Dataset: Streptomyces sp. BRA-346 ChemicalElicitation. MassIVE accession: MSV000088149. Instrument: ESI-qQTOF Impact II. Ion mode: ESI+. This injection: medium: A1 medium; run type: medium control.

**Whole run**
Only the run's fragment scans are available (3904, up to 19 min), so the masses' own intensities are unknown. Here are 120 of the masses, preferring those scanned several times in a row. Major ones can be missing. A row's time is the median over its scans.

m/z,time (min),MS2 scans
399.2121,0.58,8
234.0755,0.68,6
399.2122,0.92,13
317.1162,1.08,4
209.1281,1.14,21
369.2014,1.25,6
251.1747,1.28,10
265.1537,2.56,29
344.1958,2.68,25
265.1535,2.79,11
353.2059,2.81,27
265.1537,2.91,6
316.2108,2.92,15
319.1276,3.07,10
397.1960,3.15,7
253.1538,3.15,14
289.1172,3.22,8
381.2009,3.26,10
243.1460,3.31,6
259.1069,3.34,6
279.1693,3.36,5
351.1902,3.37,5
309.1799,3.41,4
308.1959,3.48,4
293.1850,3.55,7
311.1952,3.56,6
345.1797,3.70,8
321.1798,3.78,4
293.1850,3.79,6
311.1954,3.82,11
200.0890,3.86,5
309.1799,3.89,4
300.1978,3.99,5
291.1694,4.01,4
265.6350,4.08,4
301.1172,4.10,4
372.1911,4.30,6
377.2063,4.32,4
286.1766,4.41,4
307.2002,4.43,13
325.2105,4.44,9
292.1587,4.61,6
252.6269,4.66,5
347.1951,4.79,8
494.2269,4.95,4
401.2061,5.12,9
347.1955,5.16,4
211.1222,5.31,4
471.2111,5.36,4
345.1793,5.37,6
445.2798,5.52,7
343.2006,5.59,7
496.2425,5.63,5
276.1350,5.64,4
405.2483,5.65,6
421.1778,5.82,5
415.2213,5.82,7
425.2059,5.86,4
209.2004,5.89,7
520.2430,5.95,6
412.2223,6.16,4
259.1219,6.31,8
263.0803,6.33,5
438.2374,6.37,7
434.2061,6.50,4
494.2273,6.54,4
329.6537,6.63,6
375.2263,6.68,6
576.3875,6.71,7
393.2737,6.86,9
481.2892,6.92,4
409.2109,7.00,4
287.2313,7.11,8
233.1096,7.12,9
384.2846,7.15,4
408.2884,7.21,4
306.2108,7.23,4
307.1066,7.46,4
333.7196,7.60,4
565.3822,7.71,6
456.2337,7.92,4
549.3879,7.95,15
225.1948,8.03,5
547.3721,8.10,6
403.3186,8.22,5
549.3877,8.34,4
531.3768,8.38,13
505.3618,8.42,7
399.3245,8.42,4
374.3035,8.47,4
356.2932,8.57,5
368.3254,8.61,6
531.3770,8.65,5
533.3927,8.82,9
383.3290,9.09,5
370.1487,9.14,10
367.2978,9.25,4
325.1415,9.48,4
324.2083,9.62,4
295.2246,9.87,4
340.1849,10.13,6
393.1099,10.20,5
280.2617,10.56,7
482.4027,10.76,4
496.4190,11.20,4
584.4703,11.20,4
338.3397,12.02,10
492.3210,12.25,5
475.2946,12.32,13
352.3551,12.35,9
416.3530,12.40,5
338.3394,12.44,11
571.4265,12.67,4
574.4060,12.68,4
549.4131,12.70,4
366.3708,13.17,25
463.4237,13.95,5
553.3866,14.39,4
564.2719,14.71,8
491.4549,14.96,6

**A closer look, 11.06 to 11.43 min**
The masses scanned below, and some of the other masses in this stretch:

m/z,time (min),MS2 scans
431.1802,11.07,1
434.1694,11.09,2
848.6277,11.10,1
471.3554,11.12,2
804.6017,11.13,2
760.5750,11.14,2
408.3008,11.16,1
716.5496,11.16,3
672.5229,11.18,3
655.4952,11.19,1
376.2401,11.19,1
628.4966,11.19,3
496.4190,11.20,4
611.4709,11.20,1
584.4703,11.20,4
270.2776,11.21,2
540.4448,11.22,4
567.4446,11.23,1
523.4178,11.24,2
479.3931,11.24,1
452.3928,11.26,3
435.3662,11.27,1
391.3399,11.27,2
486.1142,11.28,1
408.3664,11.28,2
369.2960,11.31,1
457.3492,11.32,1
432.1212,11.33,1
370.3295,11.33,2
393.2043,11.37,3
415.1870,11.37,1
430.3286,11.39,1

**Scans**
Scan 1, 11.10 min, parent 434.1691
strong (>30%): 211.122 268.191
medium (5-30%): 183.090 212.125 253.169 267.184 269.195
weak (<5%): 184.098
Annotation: Ion formula probably C25H28N3S2+. (p = 0.57).
Assigned peaks:
183.090 C12H11N2+
211.122 C14H15N2+
253.169 C17H21N2+
267.184 C18H23N2+

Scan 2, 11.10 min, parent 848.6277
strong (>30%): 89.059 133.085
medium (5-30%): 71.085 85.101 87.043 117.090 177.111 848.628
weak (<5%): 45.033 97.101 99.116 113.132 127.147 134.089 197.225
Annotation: Ion C42H90NO15+, likely [M+NH4]+ of C42H86O15; structure open. (p = 0.94). Class: Organooxygen compounds.
Assigned peaks:
71.085 C5H11+
85.101 C6H13+
87.043 C4H7O2+
89.059 C4H9O2+
117.090 C6H13O2+
127.147 C9H19+
133.085 C6H13O3+
177.111 C8H17O4+
848.628 C42H90NO15+ precursor

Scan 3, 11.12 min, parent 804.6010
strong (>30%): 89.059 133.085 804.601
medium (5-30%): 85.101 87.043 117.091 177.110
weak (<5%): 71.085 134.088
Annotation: Ion C40H86NO14+, likely [M+NH4]+ of C40H82O14; structure open. (p = 0.92). Class: Organooxygen compounds.
Ranked candidates for C40H82O14 [M+NH4]+:
CCCCCCCCCCCCCCOCCOCCOCCOCCOCCOCCOCCOCCOCCOCCOCCOCCOCCO: 0.49
other: 0.51
Assigned peaks:
85.101 C6H13+
87.043 C4H7O2+
89.059 C4H9O2+
117.091 C6H13O2+
133.085 C6H13O3+
177.110 C8H17O4+
804.601 C40H86NO14+ precursor

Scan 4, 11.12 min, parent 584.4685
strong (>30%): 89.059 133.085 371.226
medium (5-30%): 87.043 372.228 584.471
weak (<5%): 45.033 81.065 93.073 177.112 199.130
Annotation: Tentatively CCCCCCCCCCCCCCOCCOCCOCCOCCOCCOCCOCCOCCO or a related isomer (C30H62O9, [M+NH4]+). (p = 0.57). Class: Organooxygen compounds.
Assigned peaks:
45.033 C2H5O+
87.043 C4H7O2+
89.059 C4H9O2+
133.085 C6H13O3+
177.112 C8H17O4+
371.226 C16H35O9+
584.471 C30H66NO9+ precursor

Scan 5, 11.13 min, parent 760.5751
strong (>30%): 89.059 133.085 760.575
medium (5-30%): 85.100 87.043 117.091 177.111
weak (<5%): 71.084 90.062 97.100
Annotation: Tentatively CCCCCCCCCCCCCCOCCOCCOCCOCCOCCOCCOCCOCCOCCOCCOCCOCCO or a related isomer (C38H78O13, [M+NH4]+). (p = 0.52). Class: Organooxygen compounds.
Assigned peaks:
85.100 C6H13+
87.043 C4H7O2+
89.059 C4H9O2+
117.091 C6H13O2+
133.085 C6H13O3+
177.111 C8H17O4+
760.575 C38H82NO13+ precursor

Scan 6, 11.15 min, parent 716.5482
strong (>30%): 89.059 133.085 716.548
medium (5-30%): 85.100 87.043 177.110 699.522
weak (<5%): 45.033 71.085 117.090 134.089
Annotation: Tentatively CCCCCCCCCCCCCCOCCOCCOCCOCCOCCOCCOCCOCCOCCOCCOCCO or a related isomer (C36H74O12, [M+NH4]+). (p = 0.55). Class: Organooxygen compounds.
Assigned peaks:
85.100 C6H13+
87.043 C4H7O2+
89.059 C4H9O2+
117.090 C6H13O2+
133.085 C6H13O3+
177.110 C8H17O4+
699.522 C36H75O12+ loss of NH3
716.548 C36H78NO12+ precursor

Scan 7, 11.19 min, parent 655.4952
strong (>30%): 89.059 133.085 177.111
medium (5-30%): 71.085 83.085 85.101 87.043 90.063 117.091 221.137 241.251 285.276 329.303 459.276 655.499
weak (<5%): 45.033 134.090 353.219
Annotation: Ion C34H71O11+, likely [M+H]+ of C34H70O11; structure open. (p = 0.95). Class: Organooxygen compounds.
Ranked candidates for C34H70O11 [M+H]+:
CCCCCCCCCCCCCCOCCOCCOCCOCCOCCOCCOCCOCCOCCOCCO: 0.47
other: 0.53
Assigned peaks:
71.085 C5H11+
83.085 C6H11+
85.101 C6H13+
87.043 C4H7O2+
89.059 C4H9O2+
117.091 C6H13O2+
133.085 C6H13O3+
177.111 C8H17O4+
221.137 C10H21O5+
241.251 C16H33O+
285.276 C18H37O2+
329.303 C20H41O3+
459.276 C20H43O11+
655.499 C34H71O11+ precursor

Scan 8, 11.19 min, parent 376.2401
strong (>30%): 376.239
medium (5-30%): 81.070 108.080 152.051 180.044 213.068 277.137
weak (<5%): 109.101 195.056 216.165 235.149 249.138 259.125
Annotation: Fragments with one fitting formula: 109.101 C8H13+, 108.080 C7H10N+, 81.070 C6H9+.

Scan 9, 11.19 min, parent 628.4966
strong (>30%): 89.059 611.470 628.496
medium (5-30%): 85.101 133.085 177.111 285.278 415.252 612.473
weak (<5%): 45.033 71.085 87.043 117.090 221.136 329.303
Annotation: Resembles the [M+NH4]+ spectrum of Polidocanol (CCCCCCCCCCCCOCCOCCOCCOCCOCCOCCOCCOCCOCCO, m/z 600.4681); the precursor differs by +C2H4. Likely C32H66O10, observed as [M+NH4]+. Likely change: C2H4 more (chain two carbons longer, or two methyls). The scaffold is a hypothesis.
Assigned peaks:
45.033 C2H5O+
71.085 C5H11+
85.101 C6H13+
87.043 C4H7O2+
89.059 C4H9O2+
117.090 C6H13O2+
133.085 C6H13O3+
177.111 C8H17O4+
221.136 C10H21O5+
285.278 C18H37O2+
329.303 C20H41O3+
415.252 C18H39O10+
611.470 C32H67O10+ loss of NH3
628.496 C32H70NO10+ precursor

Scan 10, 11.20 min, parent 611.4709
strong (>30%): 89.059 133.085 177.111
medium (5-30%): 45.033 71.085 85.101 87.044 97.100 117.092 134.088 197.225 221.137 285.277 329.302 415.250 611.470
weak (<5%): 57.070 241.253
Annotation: Comes out with scan 9, and together they fit one molecule, C32H66O10, as [M+NH4]+ there and [M+H]+ here. That would make the ion C32H67O10+.
Ranked candidates for C32H66O10 [M+H]+:
CCCCCCCCCCCCCCOCCOCCOCCOCCOCCOCCOCCOCCOCCO: 0.28
other: 0.72
Assigned peaks:
45.033 C2H5O+
57.070 C4H9+
71.085 C5H11+
85.101 C6H13+
87.044 C4H7O2+
89.059 C4H9O2+
97.100 C7H13+
133.085 C6H13O3+
177.111 C8H17O4+
197.225 C14H29+
221.137 C10H21O5+
241.253 C16H33O+
285.277 C18H37O2+
329.302 C20H41O3+
415.250 C18H39O10+
611.470 C32H67O10+ precursor

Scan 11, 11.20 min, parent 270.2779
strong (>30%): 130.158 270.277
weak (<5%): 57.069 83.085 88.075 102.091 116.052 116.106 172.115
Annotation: Ion C17H36NO+, likely [M+H]+ of C17H35NO; structure open. (p = 0.96). Class: Fatty Acyls.
Ranked candidates for C17H35NO [M+H]+:
N-octylnonanamide, CCCCCCCCNC(=O)CCCCCCCC: 0.10
7-methyl-N-octyloctanamide, CCCCCCCCNC(=O)CCCCCC(C)C: 0.03
other: 0.87
Assigned peaks:
57.069 C4H9+
83.085 C6H11+
88.075 C4H10NO+
102.091 C5H12NO+
116.106 C6H14NO+
130.158 C8H20N+
270.277 C17H36NO+ precursor

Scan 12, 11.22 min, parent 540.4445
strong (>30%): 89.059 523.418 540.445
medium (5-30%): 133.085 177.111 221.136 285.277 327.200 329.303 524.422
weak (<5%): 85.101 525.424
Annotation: Ion C28H62NO8+, likely [M+NH4]+ of C28H58O8; structure open. (p = 0.94). Class: Organooxygen compounds.
Ranked candidates for C28H58O8 [M+NH4]+:
CCCCCCCCCCCCCCOCCOCCOCCOCCOCCOCCOCCO: 0.52
other: 0.48
Assigned peaks:
285.277 C18H37O2+
327.200 C14H31O8+
523.418 C28H59O8+ loss of NH3
540.445 C28H62NO8+ precursor

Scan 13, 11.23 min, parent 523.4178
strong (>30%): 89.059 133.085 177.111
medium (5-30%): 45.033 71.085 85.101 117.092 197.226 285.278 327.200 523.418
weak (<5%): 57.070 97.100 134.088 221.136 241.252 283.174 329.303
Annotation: Elutes with scan 12, and the two masses fit one molecule, C28H58O8, as [M+NH4]+ there and [M+H]+ here. So this ion is probably C28H59O8+.
Ranked candidates for C28H58O8 [M+H]+:
CCCCCCCCCCCCCCOCCOCCOCCOCCOCCOCCOCCO: 0.45
other: 0.55
Assigned peaks:
45.033 C2H5O+
57.070 C4H9+
71.085 C5H11+
85.101 C6H13+
117.092 C6H13O2+
197.226 C14H29+
241.252 C16H33O+
285.278 C18H37O2+
327.200 C14H31O8+
523.418 C28H59O8+ precursor

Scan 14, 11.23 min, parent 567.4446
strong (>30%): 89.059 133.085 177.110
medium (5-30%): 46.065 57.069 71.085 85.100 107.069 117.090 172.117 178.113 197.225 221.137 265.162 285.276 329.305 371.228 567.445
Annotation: Elutes with scan 4, and together they fit one molecule, C30H62O9, as [M+NH4]+ there and [M+H]+ here. That would make the ion C30H63O9+.
Ranked candidates for C30H62O9 [M+H]+:
CCCCCCCCCCCCCCOCCOCCOCCOCCOCCOCCOCCOCCO: 0.49
other: 0.51
Assigned peaks:
57.069 C4H9+
71.085 C5H11+
85.100 C6H13+
89.059 C4H9O2+
107.069 C4H11O3+
117.090 C6H13O2+
133.085 C6H13O3+
177.110 C8H17O4+
197.225 C14H29+
221.137 C10H21O5+
265.162 C12H25O6+
285.276 C18H37O2+
329.305 C20H41O3+
371.228 C16H35O9+
567.445 C30H63O9+ precursor

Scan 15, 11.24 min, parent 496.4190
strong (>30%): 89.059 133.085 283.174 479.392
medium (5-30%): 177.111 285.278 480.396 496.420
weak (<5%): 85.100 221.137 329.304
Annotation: Tentatively 3,6,9,12,15,18-Hexaoxadotriacontan-1-ol, CCCCCCCCCCCCCCOCCOCCOCCOCCOCCOCCO or a related isomer (C26H54O7, [M+NH4]+). (p = 0.67). Class: Organooxygen compounds.
Assigned peaks:
283.174 C12H27O7+
479.392 C26H55O7+ loss of NH3
496.420 C26H58NO7+ precursor

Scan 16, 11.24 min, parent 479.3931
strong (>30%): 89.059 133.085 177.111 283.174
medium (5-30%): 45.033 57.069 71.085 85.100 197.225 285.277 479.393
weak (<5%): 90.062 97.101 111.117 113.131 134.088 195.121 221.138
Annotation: Elutes with scan 15, and the two masses fit one molecule, C26H54O7, as [M+NH4]+ there and [M+H]+ here. The ion is then C26H55O7+.
Ranked candidates for C26H54O7 [M+H]+:
3,6,9,12,15,18-Hexaoxadotriacontan-1-ol, CCCCCCCCCCCCCCOCCOCCOCCOCCOCCOCCO: 0.47
other: 0.53
Assigned peaks:
45.033 C2H5O+
57.069 C4H9+
71.085 C5H11+
85.100 C6H13+
97.101 C7H13+
113.131 C8H17+
195.121 C8H19O5+
197.225 C14H29+
283.174 C12H27O7+
285.277 C18H37O2+
479.393 C26H55O7+ precursor

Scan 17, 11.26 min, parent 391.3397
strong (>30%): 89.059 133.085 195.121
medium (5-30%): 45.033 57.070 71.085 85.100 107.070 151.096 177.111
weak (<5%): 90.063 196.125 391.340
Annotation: Composition C22H47O5+; not identified further. (p = 1.00). Class: Organooxygen compounds.
Assigned peaks:
45.033 C2H5O+
57.070 C4H9+
71.085 C5H11+
85.100 C6H13+
107.070 C4H11O3+
151.096 C6H15O4+
195.121 C8H19O5+
391.340 C22H47O5+ precursor

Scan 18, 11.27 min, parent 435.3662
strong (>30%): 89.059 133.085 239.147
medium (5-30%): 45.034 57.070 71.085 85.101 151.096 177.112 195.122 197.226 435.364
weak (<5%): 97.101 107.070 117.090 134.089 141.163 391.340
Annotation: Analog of Laureth-5 (CCCCCCCCCCCCOCCOCCOCCOCCOCCO); mass difference +28.0313, +C2H4. So [M+H]+ of C24H50O6. Probably C2H4 more (chain two carbons longer, or two methyls); the site is not known.
Assigned peaks:
45.034 C2H5O+
57.070 C4H9+
71.085 C5H11+
85.101 C6H13+
97.101 C7H13+
117.090 C6H13O2+
141.163 C10H21+
151.096 C6H15O4+
195.122 C8H19O5+
197.226 C14H29+
239.147 C10H23O6+
435.364 C24H51O6+ precursor

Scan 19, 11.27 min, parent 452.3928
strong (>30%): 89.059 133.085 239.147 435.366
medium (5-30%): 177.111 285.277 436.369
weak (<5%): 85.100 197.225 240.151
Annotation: Comes out with scan 18, and the two masses fit one molecule, C24H50O6, as [M+H]+ there and [M+NH4]+ here. Tentatively CCCCCCCCCCCCCCOCCOCCOCCOCCOCCO or a related isomer (C24H50O6, [M+NH4]+). (p = 0.66). Class: Organooxygen compounds.
Assigned peaks:
239.147 C10H23O6+
435.366 C24H51O6+ loss of NH3

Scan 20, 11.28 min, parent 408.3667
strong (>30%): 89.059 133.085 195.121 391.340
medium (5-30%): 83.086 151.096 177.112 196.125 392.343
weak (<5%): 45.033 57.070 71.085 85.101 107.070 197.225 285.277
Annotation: Tentatively 2-[2-[2-(2-tetradecoxyethoxy)ethoxy]ethoxy]ethanol, CCCCCCCCCCCCCCOCCOCCOCCOCCO or a related isomer (C22H46O5, [M+NH4]+). (p = 0.68). Class: Organooxygen compounds.
Assigned peaks:
45.033 C2H5O+
57.070 C4H9+
71.085 C5H11+
83.086 C6H11+
85.101 C6H13+
107.070 C4H11O3+
151.096 C6H15O4+
195.121 C8H19O5+
197.225 C14H29+
391.340 C22H47O5+ loss of NH3

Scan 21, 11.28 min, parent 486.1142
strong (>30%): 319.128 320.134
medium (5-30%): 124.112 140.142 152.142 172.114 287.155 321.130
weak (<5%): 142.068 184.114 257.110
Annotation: Fragments with one fitting formula: 152.142 C10H18N+, 140.142 C9H18N+, 124.112 C8H14N+. Ranked ion formulas (unconfirmed): C19H24N3O10S+ 0.12.

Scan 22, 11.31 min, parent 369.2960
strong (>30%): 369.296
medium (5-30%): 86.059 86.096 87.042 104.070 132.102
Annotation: Fragments with one fitting formula: 104.070 C4H10NO2+, 86.096 C5H12N+, 86.059 C4H8NO+. Possible markers: 86.096 (leucine or isoleucine immonium).

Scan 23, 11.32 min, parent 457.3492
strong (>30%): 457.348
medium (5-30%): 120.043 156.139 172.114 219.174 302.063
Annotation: Elutes with scan 19, and together they fit one molecule, C24H50O6, as [M+NH4]+ there and [M+Na]+ here. The ion is then C24H50NaO6+.

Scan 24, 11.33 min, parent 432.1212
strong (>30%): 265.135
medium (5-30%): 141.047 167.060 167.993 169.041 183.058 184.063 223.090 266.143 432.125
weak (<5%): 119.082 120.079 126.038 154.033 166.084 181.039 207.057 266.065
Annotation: Ranked ion formulas (unconfirmed): C20H22N3O6S+ 0.18.

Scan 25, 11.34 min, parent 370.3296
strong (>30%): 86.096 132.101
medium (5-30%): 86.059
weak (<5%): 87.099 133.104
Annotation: Ion C22H44NO3+, likely [M+H]+ of C22H43NO3; structure open. (p = 0.98). Class: Carboxylic acids and derivatives.
Assigned peaks:
86.059 C4H8NO+
86.096 C5H12N+
132.101 C6H14NO2+

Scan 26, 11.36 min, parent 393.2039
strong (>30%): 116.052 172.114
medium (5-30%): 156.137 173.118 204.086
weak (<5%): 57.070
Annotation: Ion C18H37N2OS3+, likely [M+H]+ of C18H36N2OS3; structure open. (p = 0.75).
Ranked candidates for C18H36N2OS3 [M+H]+:
CCCCN(CCCC)C(=O)SSC(=S)N(CCCC)CCCC (in silico): 0.10
CCCCN(CCCC)C(=S)S(=O)C(=S)N(CCCC)CCCC (in silico): 0.05
other: 0.85
Assigned peaks:
57.070 C4H9+
116.052 C5H10NS+
156.137 C9H18NO+
172.114 C9H18NS+
204.086 C9H18NS2+

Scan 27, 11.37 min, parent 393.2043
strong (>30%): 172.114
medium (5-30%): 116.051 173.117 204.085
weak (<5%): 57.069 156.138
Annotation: Ion C18H37N2OS3+, likely [M+H]+ of C18H36N2OS3; structure open. (p = 0.75).
Ranked candidates for C18H36N2OS3 [M+H]+:
CCCCN(CCCC)C(=O)SSC(=S)N(CCCC)CCCC (in silico): 0.10
CCCCN(CCCC)C(=S)S(=O)C(=S)N(CCCC)CCCC (in silico): 0.05
other: 0.85
Assigned peaks:
116.051 C5H10NS+
156.138 C9H18NO+
172.114 C9H18NS+
204.085 C9H18NS2+

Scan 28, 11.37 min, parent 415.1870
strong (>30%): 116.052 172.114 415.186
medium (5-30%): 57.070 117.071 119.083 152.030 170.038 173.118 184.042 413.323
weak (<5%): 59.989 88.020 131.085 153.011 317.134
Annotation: Elutes with scan 26, and together they fit one molecule, C18H36N2OS3, as [M+H]+ there and [M+Na]+ here. That would make the ion C18H36N2NaOS3+.
Assigned peaks:
57.070 C4H9+
88.020 C3H6NS+
116.052 C5H10NS+
117.071 C6H13S+
131.085 C10H11+
172.114 C9H18NS+
415.186 C18H36N2NaOS3+ precursor

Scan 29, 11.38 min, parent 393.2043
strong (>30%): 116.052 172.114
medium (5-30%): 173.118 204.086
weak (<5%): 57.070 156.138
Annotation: Ion C18H37N2OS3+, likely [M+H]+ of C18H36N2OS3; structure open. (p = 0.75).
Ranked candidates for C18H36N2OS3 [M+H]+:
CCCCN(CCCC)C(=O)SSC(=S)N(CCCC)CCCC (in silico): 0.10
CCCCN(CCCC)C(=S)S(=O)C(=S)N(CCCC)CCCC (in silico): 0.05
other: 0.85
Assigned peaks:
116.052 C5H10NS+
156.138 C9H18NO+
172.114 C9H18NS+
204.086 C9H18NS2+

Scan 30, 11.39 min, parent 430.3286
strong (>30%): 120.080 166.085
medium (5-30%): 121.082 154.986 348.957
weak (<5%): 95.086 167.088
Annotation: Ion C27H44NO3+, likely [M+H]+ of C27H43NO3; structure open. (p = 0.97). Class: Carboxylic acids and derivatives.
Assigned peaks:
95.086 C7H11+
120.080 C8H10N+
166.085 C9H12NO2+

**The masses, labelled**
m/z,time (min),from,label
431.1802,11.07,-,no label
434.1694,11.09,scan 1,tentatively C25H28N3S2+
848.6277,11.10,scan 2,"probably C42H86O15 [M+NH4]+, in a PEG-type series, so probably a contaminant"
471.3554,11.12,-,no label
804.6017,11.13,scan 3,"probably C40H82O14 [M+NH4]+, in a PEG-type series, so probably a contaminant"
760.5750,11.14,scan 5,"tentatively CCCCCCCCCCCCCCOCCOCCOCCOCCOCCOCCOCCOCCOCCOCCOCCOCCO or an isomer, C38H78O13 [M+NH4]+, usually a lab contaminant"
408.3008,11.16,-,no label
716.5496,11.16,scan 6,"tentatively CCCCCCCCCCCCCCOCCOCCOCCOCCOCCOCCOCCOCCOCCOCCOCCO or an isomer, C36H74O12 [M+NH4]+, usually a lab contaminant"
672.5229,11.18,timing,"probably [M+NH4]+ of the molecule that gives 655.4952 (C34H70O11), in a PEG-type series, so probably a contaminant"
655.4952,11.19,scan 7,"probably C34H70O11 [M+H]+, in a PEG-type series, so probably a contaminant"
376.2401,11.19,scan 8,no label
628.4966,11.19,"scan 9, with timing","probably [M+NH4]+ of the molecule that gives 611.4709 (C32H66O10), in a PEG-type series, so probably a contaminant"
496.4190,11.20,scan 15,"tentatively 3,6,9,12,15,18-Hexaoxadotriacontan-1-ol or an isomer, C26H54O7 [M+NH4]+, usually a lab contaminant"
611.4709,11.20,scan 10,"probably C32H66O10 [M+H]+, in a PEG-type series, so probably a contaminant"
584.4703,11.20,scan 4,"tentatively CCCCCCCCCCCCCCOCCOCCOCCOCCOCCOCCOCCOCCO or an isomer, C30H62O9 [M+NH4]+, usually a lab contaminant"
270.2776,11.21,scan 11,probably C17H35NO [M+H]+
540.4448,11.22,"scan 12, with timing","probably [M+NH4]+ of the molecule that gives 523.4178 (C28H58O8), in a PEG-type series, so probably a contaminant"
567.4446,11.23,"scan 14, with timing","probably [M+H]+ of the molecule that gives 584.4703 (tentatively CCCCCCCCCCCCCCOCCOCCOCCOCCOCCOCCOCCOCCO or an isomer), usually a lab contaminant"
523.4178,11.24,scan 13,"probably C28H58O8 [M+H]+, in a PEG-type series, so probably a contaminant"
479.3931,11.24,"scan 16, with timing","probably [M+H]+ of the molecule that gives 496.4190 (tentatively 3,6,9,12,15,18-Hexaoxadotriacontan-1-ol or an isomer), usually a lab contaminant"
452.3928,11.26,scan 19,"tentatively CCCCCCCCCCCCCCOCCOCCOCCOCCOCCO or an isomer, C24H50O6 [M+NH4]+, usually a lab contaminant"
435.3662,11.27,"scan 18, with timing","probably [M+H]+ of the molecule that gives 452.3928 (tentatively CCCCCCCCCCCCCCOCCOCCOCCOCCOCCO or an isomer), usually a lab contaminant"
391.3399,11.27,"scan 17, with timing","probably [M+H]+ of the molecule that gives 408.3664 (C22H46O5), usually a lab contaminant"
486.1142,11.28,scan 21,no label
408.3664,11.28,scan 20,"tentatively 2-[2-[2-(2-tetradecoxyethoxy)ethoxy]ethoxy]ethanol or an isomer, C22H46O5 [M+NH4]+, usually a lab contaminant"
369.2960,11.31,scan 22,no label
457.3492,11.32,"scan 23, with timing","probably [M+Na]+ of the molecule that gives 452.3928 (tentatively CCCCCCCCCCCCCCOCCOCCOCCOCCOCCO or an isomer), usually a lab contaminant"
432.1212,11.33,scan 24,no label
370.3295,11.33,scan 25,probably C22H43NO3 [M+H]+
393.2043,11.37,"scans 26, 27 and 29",probably C18H36N2OS3 [M+H]+
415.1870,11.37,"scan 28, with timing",probably [M+Na]+ of the molecule that gives 393.2043 (C18H36N2OS3)
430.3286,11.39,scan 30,probably C27H43NO3 [M+H]+

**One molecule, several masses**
- At 11.19 min, 2 masses probably come from one molecule, C34H70O11, in a PEG-type series, so probably a contaminant: 655.4952 [M+H]+ and 672.5229 [M+NH4]+.
- At 11.20 min, 2 masses probably come from one molecule, tentatively 3,6,9,12,15,18-Hexaoxadotriacontan-1-ol or an isomer (C26H54O7), usually a lab contaminant: 496.4190 [M+NH4]+ and 479.3931 [M+H]+.
- At 11.20 min, 2 masses probably come from one molecule, C32H66O10, in a PEG-type series, so probably a contaminant: 611.4709 [M+H]+ and 628.4966 [M+NH4]+.
- At 11.20 min, 2 masses probably come from one molecule, tentatively CCCCCCCCCCCCCCOCCOCCOCCOCCOCCOCCOCCOCCO or an isomer (C30H62O9), usually a lab contaminant: 584.4703 [M+NH4]+ and 567.4446 [M+H]+.
- At 11.24 min, 2 masses probably come from one molecule, C28H58O8, in a PEG-type series, so probably a contaminant: 523.4178 [M+H]+ and 540.4448 [M+NH4]+.
- At 11.26 min, 3 masses probably come from one molecule, tentatively CCCCCCCCCCCCCCOCCOCCOCCOCCOCCO or an isomer (C24H50O6), usually a lab contaminant: 452.3928 [M+NH4]+, 435.3662 [M+H]+ and 457.3492 [M+Na]+.
- At 11.28 min, 2 masses probably come from one molecule, tentatively 2-[2-[2-(2-tetradecoxyethoxy)ethoxy]ethoxy]ethanol or an isomer (C22H46O5), usually a lab contaminant: 408.3664 [M+NH4]+ and 391.3399 [M+H]+.
- At 11.37 min, 2 masses probably come from one molecule, C18H36N2OS3: 393.2043 [M+H]+ and 415.1870 [M+Na]+.